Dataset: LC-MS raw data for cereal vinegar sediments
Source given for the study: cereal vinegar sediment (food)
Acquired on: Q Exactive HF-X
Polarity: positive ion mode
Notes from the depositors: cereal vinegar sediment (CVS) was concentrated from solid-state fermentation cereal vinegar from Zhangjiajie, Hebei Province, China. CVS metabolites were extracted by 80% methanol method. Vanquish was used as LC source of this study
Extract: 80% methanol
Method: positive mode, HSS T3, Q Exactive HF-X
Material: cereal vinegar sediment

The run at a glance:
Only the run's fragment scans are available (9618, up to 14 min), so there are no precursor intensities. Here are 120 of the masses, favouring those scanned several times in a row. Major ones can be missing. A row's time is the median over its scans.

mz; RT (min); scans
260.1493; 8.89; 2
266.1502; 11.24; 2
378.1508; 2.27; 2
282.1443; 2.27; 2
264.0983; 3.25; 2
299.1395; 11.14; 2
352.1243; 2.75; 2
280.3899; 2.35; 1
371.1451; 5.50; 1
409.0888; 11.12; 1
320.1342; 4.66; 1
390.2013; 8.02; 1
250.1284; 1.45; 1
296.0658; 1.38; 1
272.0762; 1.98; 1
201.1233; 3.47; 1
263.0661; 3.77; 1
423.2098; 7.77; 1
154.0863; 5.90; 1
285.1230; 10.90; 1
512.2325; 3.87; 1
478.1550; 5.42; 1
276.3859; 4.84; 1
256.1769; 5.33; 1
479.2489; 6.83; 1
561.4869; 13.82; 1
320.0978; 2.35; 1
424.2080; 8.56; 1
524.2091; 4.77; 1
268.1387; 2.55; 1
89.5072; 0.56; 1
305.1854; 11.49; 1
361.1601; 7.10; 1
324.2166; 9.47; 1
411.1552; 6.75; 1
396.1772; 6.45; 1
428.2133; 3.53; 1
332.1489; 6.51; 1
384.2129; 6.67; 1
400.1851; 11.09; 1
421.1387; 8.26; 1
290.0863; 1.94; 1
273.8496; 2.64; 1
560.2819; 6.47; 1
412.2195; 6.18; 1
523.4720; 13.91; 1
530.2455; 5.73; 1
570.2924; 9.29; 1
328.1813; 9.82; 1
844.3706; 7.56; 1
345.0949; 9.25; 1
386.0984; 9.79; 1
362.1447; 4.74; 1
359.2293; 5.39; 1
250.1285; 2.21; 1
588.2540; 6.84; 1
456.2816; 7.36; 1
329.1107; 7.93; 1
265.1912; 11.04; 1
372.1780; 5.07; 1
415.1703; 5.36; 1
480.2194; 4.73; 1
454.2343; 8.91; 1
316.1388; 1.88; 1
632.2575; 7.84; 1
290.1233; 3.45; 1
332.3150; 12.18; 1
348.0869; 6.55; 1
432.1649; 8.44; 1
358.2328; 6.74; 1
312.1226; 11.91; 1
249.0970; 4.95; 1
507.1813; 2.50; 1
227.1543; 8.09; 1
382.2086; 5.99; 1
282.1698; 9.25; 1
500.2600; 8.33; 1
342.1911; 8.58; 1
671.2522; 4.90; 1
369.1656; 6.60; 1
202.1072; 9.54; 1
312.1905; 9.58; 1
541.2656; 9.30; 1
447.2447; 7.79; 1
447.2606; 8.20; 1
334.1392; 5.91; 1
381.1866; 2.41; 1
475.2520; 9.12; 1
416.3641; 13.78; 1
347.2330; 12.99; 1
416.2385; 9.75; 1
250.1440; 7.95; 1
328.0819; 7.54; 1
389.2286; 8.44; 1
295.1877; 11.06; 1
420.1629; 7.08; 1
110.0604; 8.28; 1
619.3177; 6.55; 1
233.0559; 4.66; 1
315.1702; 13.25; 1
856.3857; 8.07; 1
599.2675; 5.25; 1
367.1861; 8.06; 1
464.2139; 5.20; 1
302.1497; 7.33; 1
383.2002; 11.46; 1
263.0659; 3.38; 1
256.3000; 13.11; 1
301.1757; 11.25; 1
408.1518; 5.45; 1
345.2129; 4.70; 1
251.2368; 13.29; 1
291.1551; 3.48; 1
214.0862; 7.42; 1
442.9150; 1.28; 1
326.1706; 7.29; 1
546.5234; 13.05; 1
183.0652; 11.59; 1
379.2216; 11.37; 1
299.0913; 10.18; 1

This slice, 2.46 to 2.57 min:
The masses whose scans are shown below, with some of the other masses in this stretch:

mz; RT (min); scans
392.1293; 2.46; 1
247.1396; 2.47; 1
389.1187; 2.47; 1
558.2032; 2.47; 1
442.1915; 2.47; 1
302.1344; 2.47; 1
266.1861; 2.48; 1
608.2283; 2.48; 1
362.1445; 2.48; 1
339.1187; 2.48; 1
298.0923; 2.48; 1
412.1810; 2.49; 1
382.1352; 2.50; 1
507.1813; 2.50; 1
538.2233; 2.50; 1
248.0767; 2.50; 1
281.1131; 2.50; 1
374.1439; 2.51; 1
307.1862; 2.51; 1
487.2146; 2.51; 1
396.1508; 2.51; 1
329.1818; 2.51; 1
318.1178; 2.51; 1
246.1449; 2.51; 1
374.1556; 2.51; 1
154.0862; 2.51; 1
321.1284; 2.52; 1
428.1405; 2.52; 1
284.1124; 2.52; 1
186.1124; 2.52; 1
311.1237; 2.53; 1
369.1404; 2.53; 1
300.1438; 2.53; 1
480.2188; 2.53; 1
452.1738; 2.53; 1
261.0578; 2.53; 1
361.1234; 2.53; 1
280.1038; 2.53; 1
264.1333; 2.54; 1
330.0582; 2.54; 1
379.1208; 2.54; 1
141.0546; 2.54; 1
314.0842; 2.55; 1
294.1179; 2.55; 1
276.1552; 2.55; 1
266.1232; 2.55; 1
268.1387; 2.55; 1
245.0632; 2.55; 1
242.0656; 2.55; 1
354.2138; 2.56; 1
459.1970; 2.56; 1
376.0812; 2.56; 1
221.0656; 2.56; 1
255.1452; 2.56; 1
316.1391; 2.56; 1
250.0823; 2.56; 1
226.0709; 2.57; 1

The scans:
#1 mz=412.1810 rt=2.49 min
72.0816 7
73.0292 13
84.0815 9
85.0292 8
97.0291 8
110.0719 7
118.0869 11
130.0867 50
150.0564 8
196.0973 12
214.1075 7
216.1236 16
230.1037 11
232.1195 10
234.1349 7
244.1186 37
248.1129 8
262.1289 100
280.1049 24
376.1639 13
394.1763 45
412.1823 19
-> Likely formula C16H29NO11 ([M+H]+, ion C16H30NO11+). Class: Carboxylic acids and derivatives.
Peak formulas, by exact mass:
  72.0816 C4H10N+
  73.0292 C3H5O2+
  84.0815 C5H10N+
  85.0292 C4H5O2+
  97.0291 C5H5O2+
  118.0869 C5H12NO2+
  130.0867 C6H12NO2+
  150.0564 C8H8NO2+
  196.0973 C10H14NO3+
  214.1075 C10H16NO4+
  216.1236 C10H18NO4+
  230.1037 C10H16NO5+
  232.1195 C10H18NO5+
  234.1349 C10H20NO5+
  244.1186 C11H18NO5+
  262.1289 C11H20NO6+
  280.1049 C10H18NO8+
  412.1823 precursor

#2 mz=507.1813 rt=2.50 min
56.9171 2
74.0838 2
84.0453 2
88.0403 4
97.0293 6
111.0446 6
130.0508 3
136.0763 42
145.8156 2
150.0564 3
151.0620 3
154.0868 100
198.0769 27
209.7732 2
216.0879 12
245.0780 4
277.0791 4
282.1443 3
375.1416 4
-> Fragments with one fitting formula: 154.0868 C8H12NO2+, 136.0763 C8H10NO+, 111.0446 C6H7O2+, 97.0293 C5H5O2+.

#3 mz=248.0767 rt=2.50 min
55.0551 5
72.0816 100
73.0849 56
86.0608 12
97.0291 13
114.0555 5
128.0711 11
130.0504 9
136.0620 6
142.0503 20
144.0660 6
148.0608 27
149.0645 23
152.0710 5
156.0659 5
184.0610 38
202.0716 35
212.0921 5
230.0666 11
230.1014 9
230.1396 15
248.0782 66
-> Likely formula C9H13NO7 ([M+H]+, ion C9H14NO7+).
Candidates for C9H13NO7 [M+H]+, with the chance of each:
  O=C(O)CC(C(=O)O)N1CC(O)CC1C(=O)O (in silico) 12%
  something else 88%
Peak formulas, by exact mass:
  55.0551 C4H7+
  72.0816 C4H10N+
  86.0608 C4H8NO+
  97.0291 C5H5O2+
  114.0555 C5H8NO2+
  128.0711 C6H10NO2+
  130.0504 C5H8NO3+
  136.0620 C4H10NO4+
  142.0503 C6H8NO3+
  144.0660 C6H10NO3+
  148.0608 C5H10NO4+
  152.0710 C8H10NO2+ loss of CH4O5
  156.0659 C7H10NO3+ loss of C2H4O4
  184.0610 C8H10NO4+ loss of CH2O2 + H2O
  202.0716 C8H12NO5+ loss of CH2O2
  230.0666 C9H12NO6+ loss of H2O
  248.0782 precursor

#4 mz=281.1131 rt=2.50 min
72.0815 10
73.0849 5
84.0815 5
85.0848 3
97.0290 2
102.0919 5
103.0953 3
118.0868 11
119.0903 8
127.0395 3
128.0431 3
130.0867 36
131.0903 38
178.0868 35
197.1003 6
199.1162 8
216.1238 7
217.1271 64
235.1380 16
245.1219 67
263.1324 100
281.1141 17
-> Fragments with one fitting formula: 130.0867 C6H12NO2+, 118.0868 C5H12NO2+, 84.0815 C5H10N+, 72.0815 C4H10N+.

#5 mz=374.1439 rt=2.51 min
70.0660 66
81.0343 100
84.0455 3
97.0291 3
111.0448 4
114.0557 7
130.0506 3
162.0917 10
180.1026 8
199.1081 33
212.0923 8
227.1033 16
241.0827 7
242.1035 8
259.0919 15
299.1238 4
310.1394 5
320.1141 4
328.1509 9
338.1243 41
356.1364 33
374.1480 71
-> Tentative composition C16H24NO9+. A better scan would help confirm this.
Peak formulas, by exact mass:
  70.0660 C4H8N+
  81.0343 C5H5O+
  111.0448 C6H7O2+
  114.0557 C5H8NO2+
  162.0917 C10H12NO+
  180.1026 C10H14NO2+
  212.0923 C10H14NO4+
  242.1035 C11H16NO5+
  320.1141 C16H18NO6+ loss of 3 H2O
  338.1243 C16H20NO7+ loss of 2 H2O
  356.1364 C16H22NO8+ loss of H2O
  374.1480 precursor

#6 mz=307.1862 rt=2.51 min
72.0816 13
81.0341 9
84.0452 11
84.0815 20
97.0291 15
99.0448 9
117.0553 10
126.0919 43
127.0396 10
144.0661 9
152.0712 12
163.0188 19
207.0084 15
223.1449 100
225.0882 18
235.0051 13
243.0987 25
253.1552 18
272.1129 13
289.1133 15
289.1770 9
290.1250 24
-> Likely formula C13H26N2O6 ([M+H]+, ion C13H27N2O6+).
Peak formulas, by exact mass:
  72.0816 C4H10N+
  81.0341 C5H5O+
  84.0452 C4H6NO+
  84.0815 C5H10N+
  97.0291 C5H5O2+
  99.0448 C5H7O2+
  117.0553 C5H9O3+
  126.0919 C7H12NO+
  127.0396 C6H7O3+
  144.0661 C6H10NO3+
  152.0712 C8H10NO2+
  223.1449 C12H19N2O2+
  253.1552 C13H21N2O3+ loss of 3 H2O
  289.1770 C13H25N2O5+ loss of H2O

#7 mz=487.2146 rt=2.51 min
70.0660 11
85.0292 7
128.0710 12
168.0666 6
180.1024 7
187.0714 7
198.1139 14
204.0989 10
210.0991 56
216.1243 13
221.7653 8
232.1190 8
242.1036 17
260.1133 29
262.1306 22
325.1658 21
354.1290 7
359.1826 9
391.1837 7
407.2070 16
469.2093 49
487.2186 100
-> Fragments with one fitting formula: 168.0666 C8H10NO3+, 128.0710 C6H10NO2+, 85.0292 C4H5O2+, 70.0660 C4H8N+.

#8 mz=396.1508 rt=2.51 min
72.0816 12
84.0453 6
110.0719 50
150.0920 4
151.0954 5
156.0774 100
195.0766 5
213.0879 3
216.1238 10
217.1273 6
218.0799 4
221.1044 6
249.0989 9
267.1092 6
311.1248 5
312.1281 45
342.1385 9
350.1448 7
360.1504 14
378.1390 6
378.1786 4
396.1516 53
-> Fragments with one fitting formula: 156.0774 C6H10N3O2+, 110.0719 C5H8N3+, 84.0453 C4H6NO+, 72.0816 C4H10N+.

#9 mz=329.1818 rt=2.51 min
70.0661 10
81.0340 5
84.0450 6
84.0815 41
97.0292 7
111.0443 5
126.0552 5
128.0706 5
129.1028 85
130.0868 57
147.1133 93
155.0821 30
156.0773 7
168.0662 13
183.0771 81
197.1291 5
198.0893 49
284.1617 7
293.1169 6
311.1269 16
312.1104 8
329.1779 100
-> Tentative formulas, best first: C14H25N4O5+, score 0.79. The first would be C14H24N4O5 as [M+H]+. Under C14H25N4O5+: fragments: 284.1617 C13H22N3O4+, 197.1291 C10H17N2O2+, 183.0771 C8H11N2O3+, 168.0662 C8H10NO3+, 156.0773 C6H10N3O2+, 155.0821 C7H11N2O2+, 147.1133 C6H15N2O2+, 130.0868 C6H12NO2+, 129.1028 C6H13N2O+, 128.0706 C6H10NO2+, 126.0552 C6H8NO2+, 111.0443 C6H7O2+, 97.0292 C5H5O2+, 84.0815 C5H10N+, 84.0450 C4H6NO+, 81.0340 C5H5O+, 70.0661 C4H8N+. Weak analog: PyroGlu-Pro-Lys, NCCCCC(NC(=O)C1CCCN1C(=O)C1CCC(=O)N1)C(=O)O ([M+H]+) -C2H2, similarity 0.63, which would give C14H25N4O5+.

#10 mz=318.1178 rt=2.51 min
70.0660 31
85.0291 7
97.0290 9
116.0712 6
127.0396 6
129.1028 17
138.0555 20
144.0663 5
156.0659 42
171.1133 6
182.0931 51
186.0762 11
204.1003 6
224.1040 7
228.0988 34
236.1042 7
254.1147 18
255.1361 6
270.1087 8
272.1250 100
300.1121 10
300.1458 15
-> Neutral losses: C5H8O4 to 186.0762, C6H10O5 to 156.0659, C6H12O6 to 138.0555. Fragments with one fitting formula: 171.1133 C8H15N2O2+, 156.0659 C7H10NO3+, 144.0663 C6H10NO3+, 138.0555 C7H8NO2+, 129.1028 C6H13N2O+, 127.0396 C6H7O3+, 116.0712 C5H10NO2+, 97.0290 C5H5O2+, 85.0291 C4H5O2+, 70.0660 C4H8N+.

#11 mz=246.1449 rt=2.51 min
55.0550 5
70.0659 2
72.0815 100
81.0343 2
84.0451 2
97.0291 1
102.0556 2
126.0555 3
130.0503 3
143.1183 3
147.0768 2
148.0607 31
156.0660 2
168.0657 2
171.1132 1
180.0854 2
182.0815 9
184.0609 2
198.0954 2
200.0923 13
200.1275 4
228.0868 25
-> Likely formula C10H19N3O4 ([M+H]+, ion C10H20N3O4+).
Peak formulas, by exact mass:
  55.0550 C4H7+
  72.0815 C4H10N+
  148.0607 C5H10NO4+ loss of C5H10N2
  182.0815 C9H12NO3+
  200.0923 C9H14NO4+ loss of CH6N2

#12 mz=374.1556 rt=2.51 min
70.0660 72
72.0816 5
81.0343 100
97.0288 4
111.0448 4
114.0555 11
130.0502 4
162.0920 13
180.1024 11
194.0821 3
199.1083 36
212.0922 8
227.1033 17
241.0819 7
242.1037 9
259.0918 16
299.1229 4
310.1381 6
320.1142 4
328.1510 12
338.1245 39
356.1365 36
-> Neutral losses: CH2O2 to 328.1510. Fragments with one fitting formula: 114.0555 C5H8NO2+, 81.0343 C5H5O+, 72.0816 C4H10N+, 70.0660 C4H8N+.

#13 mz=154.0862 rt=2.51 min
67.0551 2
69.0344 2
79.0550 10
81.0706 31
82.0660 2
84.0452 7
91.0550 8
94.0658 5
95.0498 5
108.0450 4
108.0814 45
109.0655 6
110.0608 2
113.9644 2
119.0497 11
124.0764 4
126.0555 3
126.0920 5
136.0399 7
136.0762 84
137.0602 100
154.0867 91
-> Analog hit: Terrein | CC=CC1=CC(=O)C(O)C1O | [M+H]+ | delta -0.9840 | +HN -O. Formula C8H11NO2, [M+H]+. Treat the relationship as a lead only.
Peak formulas, by exact mass:
  79.0550 C6H7+ loss of C2H5NO2
  81.0706 C6H9+ loss of C2H3NO2
  91.0550 C7H7+ loss of CH5NO2
  94.0658 C6H8N+ loss of C2H4O2
  95.0498 C6H7O+ loss of C2H5NO
  108.0814 C7H10N+ loss of CH2O2
  109.0655 C7H9O+ loss of CH3NO
  110.0608 C6H8NO+ loss of C2H4O
  119.0497 C8H7O+ loss of H2O + NH3
  126.0920 C7H12NO+ loss of CO
  136.0762 C8H10NO+ loss of H2O
  137.0602 C8H9O2+ loss of NH3
  154.0867 precursor

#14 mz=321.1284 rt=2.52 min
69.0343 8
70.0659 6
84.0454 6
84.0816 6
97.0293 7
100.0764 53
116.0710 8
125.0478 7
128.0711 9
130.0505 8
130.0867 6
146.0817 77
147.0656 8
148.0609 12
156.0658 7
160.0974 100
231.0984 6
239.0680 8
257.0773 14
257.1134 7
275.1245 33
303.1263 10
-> Likely formula C12H20N2O8 ([M+H]+, ion C12H21N2O8+).
Peak formulas, by exact mass:
  69.0343 C4H5O+
  70.0659 C4H8N+
  84.0454 C4H6NO+
  84.0816 C5H10N+
  97.0293 C5H5O2+
  100.0764 C5H10NO+
  116.0710 C5H10NO2+
  128.0711 C6H10NO2+
  130.0505 C5H8NO3+
  130.0867 C6H12NO2+
  146.0817 C6H12NO3+
  147.0656 C6H11O4+
  148.0609 C5H10NO4+
  156.0658 C7H10NO3+
  160.0974 C7H14NO3+
  231.0984 C9H15N2O5+ loss of C3H6O3
  239.0680 C10H11N2O5+
  257.0773 C10H13N2O6+
  257.1134 C11H17N2O5+ loss of CH2O2 + H2O
  275.1245 C11H19N2O6+ loss of CH2O2

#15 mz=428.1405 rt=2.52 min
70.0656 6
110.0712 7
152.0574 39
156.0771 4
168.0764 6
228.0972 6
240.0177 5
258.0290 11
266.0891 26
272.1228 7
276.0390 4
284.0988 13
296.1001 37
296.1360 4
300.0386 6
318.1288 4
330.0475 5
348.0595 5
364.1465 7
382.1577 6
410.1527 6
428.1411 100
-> Neutral losses: C5H8O4 to 296.1001, C6H10O5 to 266.0891. Fragments with one fitting formula: 156.0771 C6H10N3O2+, 110.0712 C5H8N3+, 70.0656 C4H8N+.

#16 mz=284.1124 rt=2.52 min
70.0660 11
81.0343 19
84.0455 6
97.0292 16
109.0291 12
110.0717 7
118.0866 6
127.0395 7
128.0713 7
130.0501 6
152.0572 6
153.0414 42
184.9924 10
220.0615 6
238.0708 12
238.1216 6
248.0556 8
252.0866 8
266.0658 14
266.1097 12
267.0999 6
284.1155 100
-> Neutral losses: CH4O to 252.0866, C2H6O to 238.0708, C8H13NO5 to 81.0343. Fragments with one fitting formula: 130.0501 C5H8NO3+, 128.0713 C6H10NO2+, 127.0395 C6H7O3+, 118.0866 C5H12NO2+, 110.0717 C5H8N3+, 109.0291 C6H5O2+, 97.0292 C5H5O2+, 81.0343 C5H5O+, 70.0660 C4H8N+.

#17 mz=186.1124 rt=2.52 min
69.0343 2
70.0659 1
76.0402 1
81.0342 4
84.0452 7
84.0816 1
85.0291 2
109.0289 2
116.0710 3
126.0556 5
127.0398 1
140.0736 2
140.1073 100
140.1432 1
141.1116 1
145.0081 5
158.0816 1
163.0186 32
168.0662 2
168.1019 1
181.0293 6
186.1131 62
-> Ion formula C9H16NO3+; adduct and structure open. Class: Carboxylic acids and derivatives.
Peak formulas, by exact mass:
  84.0452 C4H6NO+
  126.0556 C6H8NO2+ loss of C3H8O
  140.1073 C8H14NO+ loss of CH2O2
  186.1131 precursor

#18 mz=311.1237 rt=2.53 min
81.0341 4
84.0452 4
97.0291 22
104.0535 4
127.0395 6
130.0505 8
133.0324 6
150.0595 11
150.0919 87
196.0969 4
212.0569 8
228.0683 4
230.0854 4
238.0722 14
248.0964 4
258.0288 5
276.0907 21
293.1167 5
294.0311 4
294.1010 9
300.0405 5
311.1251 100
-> Likely formula C14H18N2O6 ([M+H]+, ion C14H19N2O6+). Class: Carboxylic acids and derivatives.
Peak formulas, by exact mass:
  81.0341 C5H5O+
  84.0452 C4H6NO+
  97.0291 C5H5O2+
  127.0395 C6H7O3+
  130.0505 C5H8NO3+
  150.0919 C9H12NO+
  196.0969 C10H14NO3+
  212.0569 C9H10NO5+ loss of C5H9NO
  238.0722 C11H12NO5+ loss of C3H7NO
  311.1251 precursor

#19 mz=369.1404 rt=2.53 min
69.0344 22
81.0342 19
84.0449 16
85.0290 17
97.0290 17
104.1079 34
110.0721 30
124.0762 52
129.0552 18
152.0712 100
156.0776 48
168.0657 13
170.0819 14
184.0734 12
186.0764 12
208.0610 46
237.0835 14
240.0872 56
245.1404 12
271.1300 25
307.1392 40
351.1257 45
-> Tentative formulas, best first: C15H21N4O7+, score 0.60. The first would be C15H20N4O7 as [M+H]+. Under C15H21N4O7+: fragments: 271.1300 C12H19N2O5+, 240.0872 C11H14NO5+, 237.0835 C6H13N4O6+, 208.0610 C10H10NO4+, 186.0764 C8H12NO4+, 170.0819 C8H12NO3+, 168.0657 C8H10NO3+, 156.0776 C6H10N3O2+, 152.0712 C8H10NO2+, 129.0552 C6H9O3+, 124.0762 C7H10NO+, 110.0721 C5H8N3+, 104.1079 C5H14NO+, 97.0290 C5H5O2+, 85.0290 C4H5O2+, 84.0449 C4H6NO+, 81.0342 C5H5O+, 69.0344 C4H5O+.

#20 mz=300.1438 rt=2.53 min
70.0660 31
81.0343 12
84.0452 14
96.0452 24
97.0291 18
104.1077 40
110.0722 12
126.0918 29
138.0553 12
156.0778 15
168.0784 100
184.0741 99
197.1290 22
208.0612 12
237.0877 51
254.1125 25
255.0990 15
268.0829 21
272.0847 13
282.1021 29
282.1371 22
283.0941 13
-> Fragments with one fitting formula: 156.0778 C6H10N3O2+, 138.0553 C7H8NO2+, 126.0918 C7H12NO+, 104.1077 C5H14NO+, 97.0291 C5H5O2+, 96.0452 C5H6NO+, 84.0452 C4H6NO+, 81.0343 C5H5O+, 70.0660 C4H8N+.

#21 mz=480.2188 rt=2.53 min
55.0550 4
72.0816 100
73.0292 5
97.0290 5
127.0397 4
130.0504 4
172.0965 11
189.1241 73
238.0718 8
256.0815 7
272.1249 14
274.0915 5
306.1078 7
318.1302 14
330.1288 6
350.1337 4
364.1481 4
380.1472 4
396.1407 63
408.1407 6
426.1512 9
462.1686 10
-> Fragments with one fitting formula: 97.0290 C5H5O2+, 72.0816 C4H10N+.

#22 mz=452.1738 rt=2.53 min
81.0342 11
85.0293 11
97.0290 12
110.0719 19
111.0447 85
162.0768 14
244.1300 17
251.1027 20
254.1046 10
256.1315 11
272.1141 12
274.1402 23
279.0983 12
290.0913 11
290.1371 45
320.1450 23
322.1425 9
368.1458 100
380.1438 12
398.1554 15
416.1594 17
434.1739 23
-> Fragments with one fitting formula: 111.0447 C6H7O2+, 110.0719 C5H8N3+, 97.0290 C5H5O2+, 85.0293 C4H5O2+, 81.0342 C5H5O+.

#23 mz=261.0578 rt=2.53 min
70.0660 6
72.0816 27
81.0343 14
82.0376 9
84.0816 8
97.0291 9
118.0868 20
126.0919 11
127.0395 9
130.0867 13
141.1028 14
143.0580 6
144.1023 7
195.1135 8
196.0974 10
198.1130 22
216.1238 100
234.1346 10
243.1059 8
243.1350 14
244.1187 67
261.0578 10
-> Fragments with one fitting formula: 97.0291 C5H5O2+, 81.0343 C5H5O+.

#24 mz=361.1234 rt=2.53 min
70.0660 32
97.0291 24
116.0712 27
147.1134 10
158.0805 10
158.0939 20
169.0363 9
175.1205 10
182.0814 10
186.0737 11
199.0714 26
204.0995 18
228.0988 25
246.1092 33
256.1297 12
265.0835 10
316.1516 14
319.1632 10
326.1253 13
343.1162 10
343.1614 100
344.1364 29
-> Neutral losses: C6H10O5 to 199.0714. Fragments with one fitting formula: 147.1134 C6H15N2O2+, 116.0712 C5H10NO2+, 97.0291 C5H5O2+, 70.0660 C4H8N+.

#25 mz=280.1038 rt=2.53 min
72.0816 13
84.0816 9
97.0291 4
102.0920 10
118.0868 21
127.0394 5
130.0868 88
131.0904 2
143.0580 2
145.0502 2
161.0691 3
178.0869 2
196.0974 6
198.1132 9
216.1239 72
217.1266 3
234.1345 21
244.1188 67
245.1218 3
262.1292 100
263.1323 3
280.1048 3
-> Fragments with one fitting formula: 130.0868 C6H12NO2+, 118.0868 C5H12NO2+, 102.0920 C5H12NO+, 84.0816 C5H10N+, 72.0816 C4H10N+.

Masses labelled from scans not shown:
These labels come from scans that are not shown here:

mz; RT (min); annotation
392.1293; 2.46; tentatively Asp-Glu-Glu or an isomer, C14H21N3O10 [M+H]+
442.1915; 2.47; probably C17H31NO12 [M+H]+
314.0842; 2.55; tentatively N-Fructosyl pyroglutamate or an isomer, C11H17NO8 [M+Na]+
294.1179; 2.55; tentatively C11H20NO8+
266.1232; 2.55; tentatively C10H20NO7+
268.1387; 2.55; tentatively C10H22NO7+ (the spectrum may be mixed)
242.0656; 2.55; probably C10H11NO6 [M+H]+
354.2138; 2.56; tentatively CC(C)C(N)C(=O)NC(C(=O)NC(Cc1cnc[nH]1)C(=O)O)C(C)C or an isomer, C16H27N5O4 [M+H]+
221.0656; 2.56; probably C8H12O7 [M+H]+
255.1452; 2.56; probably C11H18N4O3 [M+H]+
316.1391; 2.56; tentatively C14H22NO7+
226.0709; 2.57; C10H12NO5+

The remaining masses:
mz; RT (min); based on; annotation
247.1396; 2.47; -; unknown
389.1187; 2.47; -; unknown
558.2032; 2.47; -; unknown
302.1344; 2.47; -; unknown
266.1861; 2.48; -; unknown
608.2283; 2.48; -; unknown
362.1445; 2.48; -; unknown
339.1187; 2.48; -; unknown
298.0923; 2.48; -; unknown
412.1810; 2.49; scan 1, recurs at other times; probably C16H29NO11 [M+H]+ (perhaps background, or a peak's tail)
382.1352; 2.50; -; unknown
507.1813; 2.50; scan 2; unknown
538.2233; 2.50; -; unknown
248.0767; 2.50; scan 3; probably C9H13NO7 [M+H]+
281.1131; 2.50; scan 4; unknown
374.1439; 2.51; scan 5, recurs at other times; tentatively C16H24NO9+ (perhaps background, or a peak's tail)
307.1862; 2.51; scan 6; probably C13H26N2O6 [M+H]+
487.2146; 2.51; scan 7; unknown
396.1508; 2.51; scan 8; unknown
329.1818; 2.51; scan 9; unknown
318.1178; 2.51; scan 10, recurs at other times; unknown (perhaps background, or a peak's tail)
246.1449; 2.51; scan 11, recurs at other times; probably C10H19N3O4 [M+H]+ (perhaps background, or a peak's tail)
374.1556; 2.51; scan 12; unknown
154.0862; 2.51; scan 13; probably C8H11NO2 [M+H]+
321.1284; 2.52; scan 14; probably C12H20N2O8 [M+H]+
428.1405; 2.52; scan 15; unknown
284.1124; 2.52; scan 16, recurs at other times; unknown (perhaps background, or a peak's tail)
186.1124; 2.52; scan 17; C9H16NO3+
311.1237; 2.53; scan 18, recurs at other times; probably C14H18N2O6 [M+H]+ (perhaps background, or a peak's tail)
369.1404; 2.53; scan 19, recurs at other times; unknown (perhaps background, or a peak's tail)
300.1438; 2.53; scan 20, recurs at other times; unknown (perhaps background, or a peak's tail)
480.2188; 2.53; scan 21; unknown
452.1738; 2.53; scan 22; unknown
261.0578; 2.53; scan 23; unknown
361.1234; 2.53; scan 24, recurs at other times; unknown (perhaps background, or a peak's tail)
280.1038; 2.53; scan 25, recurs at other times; unknown (perhaps background, or a peak's tail)
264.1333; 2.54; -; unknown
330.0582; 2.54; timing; probably [M+K]+ of the molecule that gives 314.0842 (tentatively N-Fructosyl pyroglutamate or an isomer)
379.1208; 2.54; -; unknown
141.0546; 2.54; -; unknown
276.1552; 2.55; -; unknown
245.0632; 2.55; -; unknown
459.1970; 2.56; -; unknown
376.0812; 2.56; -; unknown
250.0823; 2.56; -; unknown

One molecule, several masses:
- At 2.55 min, 2 masses probably come from one molecule, tentatively N-Fructosyl pyroglutamate or an isomer (C11H17NO8): 314.0842 [M+Na]+ and 330.0582 [M+K]+.